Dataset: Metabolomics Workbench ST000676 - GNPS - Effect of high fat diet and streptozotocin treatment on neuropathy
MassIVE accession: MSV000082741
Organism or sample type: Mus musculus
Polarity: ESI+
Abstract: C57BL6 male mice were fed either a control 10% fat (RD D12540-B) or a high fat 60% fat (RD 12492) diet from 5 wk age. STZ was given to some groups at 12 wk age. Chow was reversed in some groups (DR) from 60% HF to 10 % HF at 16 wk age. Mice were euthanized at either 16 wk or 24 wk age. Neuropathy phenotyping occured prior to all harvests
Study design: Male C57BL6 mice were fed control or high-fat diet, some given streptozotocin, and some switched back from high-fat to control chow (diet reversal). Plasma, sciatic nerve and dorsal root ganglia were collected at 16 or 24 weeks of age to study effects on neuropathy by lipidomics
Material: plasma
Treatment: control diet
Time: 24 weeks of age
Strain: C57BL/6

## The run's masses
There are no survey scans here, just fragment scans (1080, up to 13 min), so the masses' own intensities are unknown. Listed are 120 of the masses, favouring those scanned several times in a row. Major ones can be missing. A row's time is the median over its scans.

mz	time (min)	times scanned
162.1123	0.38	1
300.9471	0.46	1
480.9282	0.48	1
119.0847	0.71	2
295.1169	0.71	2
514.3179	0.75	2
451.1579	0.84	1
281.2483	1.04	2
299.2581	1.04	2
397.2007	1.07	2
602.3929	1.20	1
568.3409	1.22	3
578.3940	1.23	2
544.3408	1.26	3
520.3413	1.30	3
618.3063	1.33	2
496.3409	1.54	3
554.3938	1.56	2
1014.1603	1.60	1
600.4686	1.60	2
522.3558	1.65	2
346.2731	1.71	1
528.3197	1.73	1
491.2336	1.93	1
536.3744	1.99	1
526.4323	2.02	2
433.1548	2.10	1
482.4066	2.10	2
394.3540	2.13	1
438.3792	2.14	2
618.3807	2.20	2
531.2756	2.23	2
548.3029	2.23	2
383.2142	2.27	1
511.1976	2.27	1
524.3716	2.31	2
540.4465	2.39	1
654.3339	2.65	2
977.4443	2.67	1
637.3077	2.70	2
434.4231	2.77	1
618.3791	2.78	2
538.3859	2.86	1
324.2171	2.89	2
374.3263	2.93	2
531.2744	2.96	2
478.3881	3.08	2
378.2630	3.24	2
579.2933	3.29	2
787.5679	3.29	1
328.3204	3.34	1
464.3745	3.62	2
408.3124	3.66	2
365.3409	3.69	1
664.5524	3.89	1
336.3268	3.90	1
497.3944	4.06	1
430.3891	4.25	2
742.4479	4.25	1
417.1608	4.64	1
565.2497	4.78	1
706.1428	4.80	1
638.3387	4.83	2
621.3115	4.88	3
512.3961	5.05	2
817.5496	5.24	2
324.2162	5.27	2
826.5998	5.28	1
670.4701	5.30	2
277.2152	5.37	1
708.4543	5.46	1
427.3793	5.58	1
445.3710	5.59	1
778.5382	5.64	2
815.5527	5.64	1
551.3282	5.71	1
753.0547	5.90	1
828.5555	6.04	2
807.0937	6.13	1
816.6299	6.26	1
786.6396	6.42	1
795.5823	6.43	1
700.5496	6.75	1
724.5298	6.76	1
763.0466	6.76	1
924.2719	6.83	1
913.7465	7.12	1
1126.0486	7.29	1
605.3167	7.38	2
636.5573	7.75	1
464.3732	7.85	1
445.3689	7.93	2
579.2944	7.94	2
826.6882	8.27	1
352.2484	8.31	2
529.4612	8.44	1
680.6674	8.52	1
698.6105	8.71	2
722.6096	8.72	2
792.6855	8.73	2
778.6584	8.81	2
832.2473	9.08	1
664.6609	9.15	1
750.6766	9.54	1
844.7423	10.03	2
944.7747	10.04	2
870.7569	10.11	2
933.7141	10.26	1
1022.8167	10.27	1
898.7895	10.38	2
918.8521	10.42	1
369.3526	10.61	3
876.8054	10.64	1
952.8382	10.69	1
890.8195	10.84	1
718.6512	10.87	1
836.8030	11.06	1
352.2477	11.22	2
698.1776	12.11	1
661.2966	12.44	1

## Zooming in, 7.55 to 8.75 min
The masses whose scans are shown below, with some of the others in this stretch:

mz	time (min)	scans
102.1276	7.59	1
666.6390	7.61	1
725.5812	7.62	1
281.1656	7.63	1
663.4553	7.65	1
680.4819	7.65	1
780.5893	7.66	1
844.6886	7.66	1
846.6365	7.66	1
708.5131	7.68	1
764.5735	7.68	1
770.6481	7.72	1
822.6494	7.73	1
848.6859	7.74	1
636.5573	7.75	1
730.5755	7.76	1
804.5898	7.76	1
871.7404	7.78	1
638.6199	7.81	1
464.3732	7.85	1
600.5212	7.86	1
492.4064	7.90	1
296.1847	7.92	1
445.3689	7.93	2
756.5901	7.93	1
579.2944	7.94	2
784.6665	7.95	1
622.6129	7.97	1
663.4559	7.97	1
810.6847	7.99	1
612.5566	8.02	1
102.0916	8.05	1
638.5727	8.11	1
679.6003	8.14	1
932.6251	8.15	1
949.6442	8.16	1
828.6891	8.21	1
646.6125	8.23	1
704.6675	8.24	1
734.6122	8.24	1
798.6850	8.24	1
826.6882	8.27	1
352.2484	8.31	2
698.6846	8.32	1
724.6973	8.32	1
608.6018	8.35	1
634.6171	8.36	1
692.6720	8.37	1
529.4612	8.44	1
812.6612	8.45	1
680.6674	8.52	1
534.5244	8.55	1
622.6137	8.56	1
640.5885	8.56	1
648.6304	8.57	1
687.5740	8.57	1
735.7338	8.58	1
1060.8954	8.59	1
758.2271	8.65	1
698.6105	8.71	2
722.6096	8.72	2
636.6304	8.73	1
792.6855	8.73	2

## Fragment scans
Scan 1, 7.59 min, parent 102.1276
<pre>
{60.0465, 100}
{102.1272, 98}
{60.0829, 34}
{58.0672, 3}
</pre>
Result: Ion formula probably C6H16N+. Some main peaks are unassigned, so the spectrum may be mixed.

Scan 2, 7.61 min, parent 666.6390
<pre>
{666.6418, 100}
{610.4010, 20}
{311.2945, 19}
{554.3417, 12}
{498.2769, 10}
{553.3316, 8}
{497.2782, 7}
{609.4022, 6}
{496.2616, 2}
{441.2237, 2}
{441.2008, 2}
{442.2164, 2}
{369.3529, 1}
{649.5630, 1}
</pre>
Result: Ion formula probably C42H84NO4+.

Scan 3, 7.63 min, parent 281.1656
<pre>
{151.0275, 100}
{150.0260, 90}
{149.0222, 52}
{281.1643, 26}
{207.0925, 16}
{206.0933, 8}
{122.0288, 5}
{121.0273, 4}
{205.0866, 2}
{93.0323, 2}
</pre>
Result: Ion formula probably C16H23O4+. The selected precursor is its M+2 isotope peak.

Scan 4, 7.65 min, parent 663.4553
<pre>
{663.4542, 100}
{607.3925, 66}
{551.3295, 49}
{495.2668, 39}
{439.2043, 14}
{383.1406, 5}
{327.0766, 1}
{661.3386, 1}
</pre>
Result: Level 2: Tris(2,4-di-tert-butylphenyl)phosphate | C42H63O4P | [M+H]+ | c1(OP(=O)(Oc2ccc(C(C)(C)C)cc2C(C)(C)C)Oc2ccc(C(C)(C)C)cc2C(C)(C)C)ccc(C(C)(C)C)cc1C(C)(C)C. Belongs to Organic phosphoric acids and derivatives.
Peak formulas, by exact mass: 663.4542: precursor | 607.3925: C38H56O4P+ (C4H8 lost) | 551.3295: C34H48O4P+ (C8H16 lost) | 495.2668: C30H40O4P+ (C12H24 lost) | 439.2043: C26H32O4P+ | 383.1406: C22H24O4P+

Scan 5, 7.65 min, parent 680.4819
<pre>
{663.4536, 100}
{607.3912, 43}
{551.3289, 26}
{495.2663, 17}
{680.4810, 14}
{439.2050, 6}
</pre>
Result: Elutes with scan 4, and the two masses fit one molecule, C42H63O4P, as [M+H]+ there and [M+NH4]+ here. Tentatively Tris(2,4-di-tert-butylphenyl)phosphate, CC(C)(C)c1ccc(OP(=O)(Oc2ccc(C(C)(C)C)cc2C(C)(C)C)Oc2ccc(C(C)(C)C)cc2C(C)(C)C)c(C(C)(C)C)c1 (C42H63O4P, [M+NH4]+). Estimated probability 0.61. Likely class: Organic phosphoric acids and derivatives.
Candidates for C42H63O4P [M+NH4]+, with the chance of each: 0.61 Tris(2,4-di-tert-butylphenyl)phosphate, CC(C)(C)c1ccc(OP(=O)(Oc2ccc(C(C)(C)C)cc2C(C)(C)C)Oc2ccc(C(C)(C)C)cc2C(C)(C)C)c(C(C)(C)C)c1 | 0.04 tris(3,5-ditert-butylphenyl) phosphate, CC(C)(C)c1cc(OP(=O)(Oc2cc(C(C)(C)C)cc(C(C)(C)C)c2)Oc2cc(C(C)(C)C)cc(C(C)(C)C)c2)cc(C(C)(C)C)c1 | 0.35 not listed
Peak formulas, by exact mass: 680.4810: precursor | 663.4536: C42H64O4P+ (NH3 lost) | 607.3912: C38H56O4P+ (C4H11N lost) | 551.3289: C34H48O4P+ (C8H19N lost) | 495.2663: C30H40O4P+ (C12H27N lost) | 439.2050: C26H32O4P+

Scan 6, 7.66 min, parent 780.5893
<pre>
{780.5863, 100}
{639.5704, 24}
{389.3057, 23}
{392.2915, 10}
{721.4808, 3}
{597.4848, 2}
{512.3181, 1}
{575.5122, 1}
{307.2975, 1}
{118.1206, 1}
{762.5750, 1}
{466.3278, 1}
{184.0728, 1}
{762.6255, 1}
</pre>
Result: A weak lead: PE O-40:5, C45H82NO7P, [M+H]+. Estimated probability 0.52.
Peak formulas, by exact mass: 780.5863: precursor | 639.5704: C43H75O3+ (C2H8NO4P lost) | 392.2915: C20H43NO4P+ | 389.3057: C25H41O3+

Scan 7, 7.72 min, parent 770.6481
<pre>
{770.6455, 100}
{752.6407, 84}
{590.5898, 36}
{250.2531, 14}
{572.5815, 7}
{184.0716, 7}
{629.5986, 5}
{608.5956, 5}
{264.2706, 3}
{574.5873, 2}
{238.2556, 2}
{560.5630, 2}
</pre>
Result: C45H88NO8+; most likely C45H87NO8 as [M+H]+. No structure assigned. Estimated probability 0.98. Likely class: Sphingolipids.
Peak formulas, by exact mass: 770.6455: precursor | 752.6407: C45H86NO7+ (H2O lost) | 608.5956: C39H78NO3+ (C6H10O5 lost) | 590.5898: C39H76NO2+ (C6H12O6 lost) | 250.2531: C17H32N+

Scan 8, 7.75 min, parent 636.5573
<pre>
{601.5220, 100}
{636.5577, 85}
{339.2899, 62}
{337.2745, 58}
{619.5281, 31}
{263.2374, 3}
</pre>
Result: [M+NH4]+ of DG 18:1_18:2, C39H70O5 (rule-based lipid annotation).
Peak formulas, by exact mass: 636.5577: precursor | 619.5281: C39H71O5+ (NH3 lost) | 601.5220: C39H69O4+ (H2O + NH3 lost) | 339.2899: C21H39O3+ | 337.2745: C21H37O3+

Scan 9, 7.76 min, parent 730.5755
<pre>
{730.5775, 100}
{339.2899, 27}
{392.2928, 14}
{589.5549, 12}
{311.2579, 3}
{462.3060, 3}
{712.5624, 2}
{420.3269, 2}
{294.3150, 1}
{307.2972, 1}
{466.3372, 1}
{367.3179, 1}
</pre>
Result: C41H81NO7P+; most likely C41H80NO7P as [M+H]+. No structure assigned. Estimated probability 0.99. Likely class: Glycerophospholipids.
Peak formulas, by exact mass: 730.5775: precursor | 712.5624: C41H79NO6P+ (H2O lost) | 589.5549: C39H73O3+ (C2H8NO4P lost) | 339.2899: C21H39O3+ | 311.2579: C19H35O3+ | 294.3150: C20H40N+

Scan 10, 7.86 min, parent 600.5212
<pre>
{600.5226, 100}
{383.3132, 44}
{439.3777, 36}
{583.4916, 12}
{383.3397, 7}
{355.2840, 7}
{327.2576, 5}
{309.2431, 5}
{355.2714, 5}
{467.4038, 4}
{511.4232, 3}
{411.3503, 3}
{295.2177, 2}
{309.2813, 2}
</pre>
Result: [M+NH4]+ of TG 32:0, C35H66O6 (rule-based lipid annotation).
Peak formulas, by exact mass: 600.5226: precursor | 583.4916: C35H67O6+ (NH3 lost) | 439.3777: C27H51O4+ (C8H19NO2 lost) | 383.3132: C23H43O4+ | 355.2840: C21H39O4+ | 327.2576: C22H33NO+• | 309.2431: C19H33O3+

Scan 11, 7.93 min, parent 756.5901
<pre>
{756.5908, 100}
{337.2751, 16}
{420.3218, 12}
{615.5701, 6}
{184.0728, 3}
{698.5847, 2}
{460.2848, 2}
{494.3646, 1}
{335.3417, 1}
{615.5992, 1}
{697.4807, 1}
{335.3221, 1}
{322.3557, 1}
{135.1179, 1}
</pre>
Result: The ion is C43H83NO7P+. Estimated probability 1.00. Likely class: Glycerophospholipids.
Peak formulas, by exact mass: 756.5908: precursor | 698.5847: C41H81NO5P+ (C2H2O2 lost) | 615.5701: C41H75O3+ (C2H8NO4P lost) | 460.2848: C23H43NO6P+ | 420.3218: C22H47NO4P+ | 337.2751: C21H37O3+ | 184.0728: C5H15NO4P+

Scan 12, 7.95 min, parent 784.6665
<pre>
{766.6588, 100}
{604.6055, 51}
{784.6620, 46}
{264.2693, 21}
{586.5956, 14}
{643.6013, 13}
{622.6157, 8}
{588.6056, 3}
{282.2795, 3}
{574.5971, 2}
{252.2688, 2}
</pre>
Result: C46H90NO8+; most likely C46H89NO8 as [M+H]+. No structure assigned. Estimated probability 1.00. Likely class: Sphingolipids.
Peak formulas, by exact mass: 784.6620: precursor | 766.6588: C46H88NO7+ (H2O lost) | 643.6013: C43H79O3+ | 622.6157: C40H80NO3+ (C6H10O5 lost) | 604.6055: C40H78NO2+ (C6H12O6 lost) | 586.5956: C40H76NO+ (C6H14O7 lost) | 264.2693: C18H34N+

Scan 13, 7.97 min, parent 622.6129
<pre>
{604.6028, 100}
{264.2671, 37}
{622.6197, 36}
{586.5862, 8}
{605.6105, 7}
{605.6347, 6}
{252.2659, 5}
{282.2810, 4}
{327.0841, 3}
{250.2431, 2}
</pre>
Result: Level 3: Cer 18:1;O2/22:0 | C40H79NO3 | [M+H]+. Double-bond positions are not determined.
Peak formulas, by exact mass: 622.6197: precursor | 604.6028: C40H78NO2+ (H2O lost) | 264.2671: C18H34N+

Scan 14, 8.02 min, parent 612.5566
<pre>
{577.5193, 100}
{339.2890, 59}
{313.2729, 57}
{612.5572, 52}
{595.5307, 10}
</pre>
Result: DG 16:0_18:1, C37H70O5, [M+NH4]+; diacylglycerol by its class-specific fragments.
Peak formulas, by exact mass: 612.5572: precursor | 595.5307: C37H71O5+ (NH3 lost) | 577.5193: C37H69O4+ (H2O + NH3 lost) | 339.2890: C21H39O3+ | 313.2729: C19H37O3+

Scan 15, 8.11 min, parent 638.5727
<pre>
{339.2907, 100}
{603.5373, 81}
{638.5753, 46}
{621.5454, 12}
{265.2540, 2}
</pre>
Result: Lipid: DG 18:1_18:1 (C39H72O5, [M+NH4]+).
Peak formulas, by exact mass: 638.5753: precursor | 621.5454: C39H73O5+ (NH3 lost) | 603.5373: C39H71O4+ (H2O + NH3 lost) | 339.2907: C21H39O3+

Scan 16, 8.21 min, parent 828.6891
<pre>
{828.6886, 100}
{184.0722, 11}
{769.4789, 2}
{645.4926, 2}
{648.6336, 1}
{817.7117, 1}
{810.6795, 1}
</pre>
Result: [M+H]+ of PC O-40:2, C48H94NO7P (rule-based lipid annotation).
Peak formulas, by exact mass: 828.6886: precursor | 184.0722: C5H15NO4P+

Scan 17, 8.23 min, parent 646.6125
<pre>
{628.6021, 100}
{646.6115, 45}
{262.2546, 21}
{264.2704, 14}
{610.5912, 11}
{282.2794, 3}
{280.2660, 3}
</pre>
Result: C42H80NO3+; most likely C42H79NO3 as [M+H]+. No structure assigned. Estimated probability 0.99. Likely class: Sphingolipids.
Peak formulas, by exact mass: 646.6115: precursor | 628.6021: C42H78NO2+ (H2O lost) | 610.5912: C42H76NO+ (2 H2O lost)

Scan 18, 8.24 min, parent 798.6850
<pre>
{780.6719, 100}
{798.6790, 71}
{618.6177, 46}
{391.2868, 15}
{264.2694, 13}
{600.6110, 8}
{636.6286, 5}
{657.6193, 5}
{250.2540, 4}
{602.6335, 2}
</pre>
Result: C47H92NO8+; most likely C47H91NO8 as [M+H]+. No structure assigned. Estimated probability 0.99. Likely class: Sphingolipids.
Peak formulas, by exact mass: 798.6790: precursor | 780.6719: C47H90NO7+ (H2O lost) | 657.6193: C44H81O3+ | 636.6286: C41H82NO3+ (C6H10O5 lost) | 618.6177: C41H80NO2+ (C6H12O6 lost) | 600.6110: C41H78NO+ (C6H14O7 lost) | 391.2868: C27H37NO+• | 264.2694: C18H34N+

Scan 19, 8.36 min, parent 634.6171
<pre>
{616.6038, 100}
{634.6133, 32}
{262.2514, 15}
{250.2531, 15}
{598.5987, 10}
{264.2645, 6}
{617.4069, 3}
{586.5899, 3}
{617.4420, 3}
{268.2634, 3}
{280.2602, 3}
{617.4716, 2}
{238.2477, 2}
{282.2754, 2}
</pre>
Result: C41H80NO3+; most likely C41H79NO3 as [M+H]+. No structure assigned. Estimated probability 0.98.
Peak formulas, by exact mass: 634.6133: precursor | 616.6038: C41H78NO2+ (H2O lost) | 262.2514: C18H32N+ | 250.2531: C17H32N+

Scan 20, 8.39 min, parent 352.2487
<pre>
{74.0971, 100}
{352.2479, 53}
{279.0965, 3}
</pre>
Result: The ion is C20H34NO4+. Estimated probability 0.95.
Peak formulas, by exact mass: 352.2479: precursor | 74.0971: C4H12N+

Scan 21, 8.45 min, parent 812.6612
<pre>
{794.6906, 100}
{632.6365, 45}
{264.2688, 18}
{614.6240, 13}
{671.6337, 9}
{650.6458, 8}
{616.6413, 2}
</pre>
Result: The ion is C47H91NO7P+.

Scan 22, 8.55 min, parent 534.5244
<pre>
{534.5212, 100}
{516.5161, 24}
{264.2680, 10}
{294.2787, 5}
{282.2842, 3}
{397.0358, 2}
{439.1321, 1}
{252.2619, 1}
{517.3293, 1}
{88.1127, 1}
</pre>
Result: ceramide; Cer 18:1;O2/17:0; C35H69NO3; [M+H-H2O]+.
Peak formulas, by exact mass: 534.5212: precursor | 516.5161: C35H66NO+ (H2O lost) | 294.2787: C19H36NO+ | 264.2680: C18H34N+

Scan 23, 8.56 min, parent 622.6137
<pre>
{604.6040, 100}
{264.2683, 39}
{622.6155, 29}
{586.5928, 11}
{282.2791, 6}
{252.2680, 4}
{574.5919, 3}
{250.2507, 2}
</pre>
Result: Lipid: Cer 18:1;O2/22:0 (C40H79NO3, [M+H]+).
Peak formulas, by exact mass: 622.6155: precursor | 604.6040: C40H78NO2+ (H2O lost) | 586.5928: C40H76NO+ (2 H2O lost) | 282.2791: C18H36NO+ | 264.2683: C18H34N+

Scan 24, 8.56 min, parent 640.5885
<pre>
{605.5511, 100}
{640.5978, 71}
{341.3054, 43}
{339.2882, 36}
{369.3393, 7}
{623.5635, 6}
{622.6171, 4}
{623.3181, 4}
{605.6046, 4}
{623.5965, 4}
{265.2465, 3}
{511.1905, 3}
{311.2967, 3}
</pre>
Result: DG 18:0_18:1, C39H74O5, [M+NH4]+; diacylglycerol by its class-specific fragments.
Peak formulas, by exact mass: 623.5635: C39H75O5+ (NH3 lost) | 605.5511: C39H73O4+ (H2O + NH3 lost) | 341.3054: C21H41O3+ | 339.2882: C21H39O3+

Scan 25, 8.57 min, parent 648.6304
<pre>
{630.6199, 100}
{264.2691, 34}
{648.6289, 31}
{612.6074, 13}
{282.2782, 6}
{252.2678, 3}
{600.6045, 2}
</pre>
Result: Level 3: Cer 18:1;O2/24:1 | C42H81NO3 | [M+H]+.
Peak formulas, by exact mass: 648.6289: precursor | 630.6199: C42H80NO2+ (H2O lost) | 612.6074: C42H78NO+ (2 H2O lost) | 282.2782: C18H36NO+ | 264.2691: C18H34N+

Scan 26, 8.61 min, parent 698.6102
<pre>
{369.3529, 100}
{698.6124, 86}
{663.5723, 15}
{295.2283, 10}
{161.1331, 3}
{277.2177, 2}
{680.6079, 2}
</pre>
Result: C45H80NO4+; most likely C45H76O4 as [M+NH4]+. No structure assigned. Estimated probability 0.99. Likely class: Steroids and steroid derivatives.
Peak formulas, by exact mass: 698.6124: precursor | 663.5723: C45H75O3+ (H2O + NH3 lost) | 369.3529: C27H45+ | 295.2283: C18H31O3+

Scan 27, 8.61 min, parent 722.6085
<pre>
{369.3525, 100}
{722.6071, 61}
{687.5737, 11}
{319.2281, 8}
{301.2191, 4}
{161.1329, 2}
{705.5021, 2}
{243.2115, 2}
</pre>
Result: Lipid CE 20:4;O2 (C47H76O4, [M+NH4]+); chains and positions are not fixed. Estimated probability 0.93.
Peak formulas, by exact mass: 722.6071: precursor | 687.5737: C47H75O3+ (H2O + NH3 lost) | 369.3525: C27H45+ | 319.2281: C20H31O3+

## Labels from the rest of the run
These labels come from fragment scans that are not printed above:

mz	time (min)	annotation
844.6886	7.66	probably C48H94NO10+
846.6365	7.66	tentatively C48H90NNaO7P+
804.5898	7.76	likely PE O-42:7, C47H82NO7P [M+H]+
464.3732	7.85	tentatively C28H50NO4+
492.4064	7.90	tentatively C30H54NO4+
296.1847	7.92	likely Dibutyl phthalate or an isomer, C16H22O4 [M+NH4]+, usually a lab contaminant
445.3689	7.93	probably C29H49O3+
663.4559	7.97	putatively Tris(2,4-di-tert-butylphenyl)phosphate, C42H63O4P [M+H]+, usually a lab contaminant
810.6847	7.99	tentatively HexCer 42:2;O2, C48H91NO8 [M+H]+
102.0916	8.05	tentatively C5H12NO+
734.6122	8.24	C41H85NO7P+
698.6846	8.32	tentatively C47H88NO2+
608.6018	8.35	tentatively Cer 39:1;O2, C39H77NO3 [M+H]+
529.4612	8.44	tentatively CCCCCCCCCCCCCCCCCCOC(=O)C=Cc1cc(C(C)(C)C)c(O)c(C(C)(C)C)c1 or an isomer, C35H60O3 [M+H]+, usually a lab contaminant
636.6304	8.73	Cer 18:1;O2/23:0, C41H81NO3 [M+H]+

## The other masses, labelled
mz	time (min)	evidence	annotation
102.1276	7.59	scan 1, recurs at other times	tentatively C6H16N+ (the spectrum may be mixed) (perhaps background, or a peak's tail)
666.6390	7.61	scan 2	tentatively C42H84NO4+
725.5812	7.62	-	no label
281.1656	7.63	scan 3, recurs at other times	perhaps an isotope peak of C16H23O4+ (perhaps background, or a peak's tail)
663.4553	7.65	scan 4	putatively Tris(2,4-di-tert-butylphenyl)phosphate, C42H63O4P [M+H]+, usually a lab contaminant
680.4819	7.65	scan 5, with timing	probably [M+NH4]+ of the molecule that gives 663.4553 (putatively Tris(2,4-di-tert-butylphenyl)phosphate), usually a lab contaminant
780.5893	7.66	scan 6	tentatively PE O-40:5, C45H82NO7P [M+H]+
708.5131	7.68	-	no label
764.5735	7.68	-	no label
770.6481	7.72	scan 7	probably C45H87NO8 [M+H]+
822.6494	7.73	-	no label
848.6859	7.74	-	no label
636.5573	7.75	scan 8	DG 18:1_18:2, C39H70O5 [M+NH4]+
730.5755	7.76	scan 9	probably C41H80NO7P [M+H]+
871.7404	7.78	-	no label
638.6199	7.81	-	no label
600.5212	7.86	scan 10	TG 32:0, C35H66O6 [M+NH4]+
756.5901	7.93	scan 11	C43H83NO7P+
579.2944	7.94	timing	probably [2M+Na]+ of the molecule that gives 296.1847 (likely Dibutyl phthalate or an isomer), usually a lab contaminant
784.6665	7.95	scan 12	probably C46H89NO8 [M+H]+
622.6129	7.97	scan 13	Cer 18:1;O2/22:0, C40H79NO3 [M+H]+
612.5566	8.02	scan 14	DG 16:0_18:1, C37H70O5 [M+NH4]+
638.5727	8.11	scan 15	DG 18:1_18:1, C39H72O5 [M+NH4]+
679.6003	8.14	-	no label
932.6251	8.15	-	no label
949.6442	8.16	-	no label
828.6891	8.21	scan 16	PC O-40:2, C48H94NO7P [M+H]+
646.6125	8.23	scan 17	probably C42H79NO3 [M+H]+
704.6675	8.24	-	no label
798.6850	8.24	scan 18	probably C47H91NO8 [M+H]+
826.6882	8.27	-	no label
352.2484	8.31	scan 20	C20H34NO4+
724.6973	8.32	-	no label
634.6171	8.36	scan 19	probably C41H79NO3 [M+H]+
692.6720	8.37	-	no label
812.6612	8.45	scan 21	probably C47H91NO7P+
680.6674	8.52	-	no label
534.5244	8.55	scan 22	Cer 18:1;O2/17:0, C35H69NO3 [M+H-H2O]+
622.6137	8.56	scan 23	Cer 18:1;O2/22:0, C40H79NO3 [M+H]+
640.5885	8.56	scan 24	DG 18:0_18:1, C39H74O5 [M+NH4]+
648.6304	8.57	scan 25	Cer 18:1;O2/24:1, C42H81NO3 [M+H]+
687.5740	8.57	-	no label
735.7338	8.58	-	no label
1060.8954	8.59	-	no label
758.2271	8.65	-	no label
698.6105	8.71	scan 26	probably C45H76O4 [M+NH4]+
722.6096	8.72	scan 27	CE 20:4;O2, C47H76O4 [M+NH4]+
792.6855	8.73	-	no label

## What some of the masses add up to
- At 7.65 min, 2 masses probably come from one molecule, putatively Tris(2,4-di-tert-butylphenyl)phosphate (C42H63O4P), usually a lab contaminant: 663.4553 [M+H]+ and 680.4819 [M+NH4]+.
- At 7.92 min, 2 masses probably come from one molecule, likely Dibutyl phthalate or an isomer (C16H22O4), usually a lab contaminant: 296.1847 [M+NH4]+ and 579.2944 [2M+Na]+.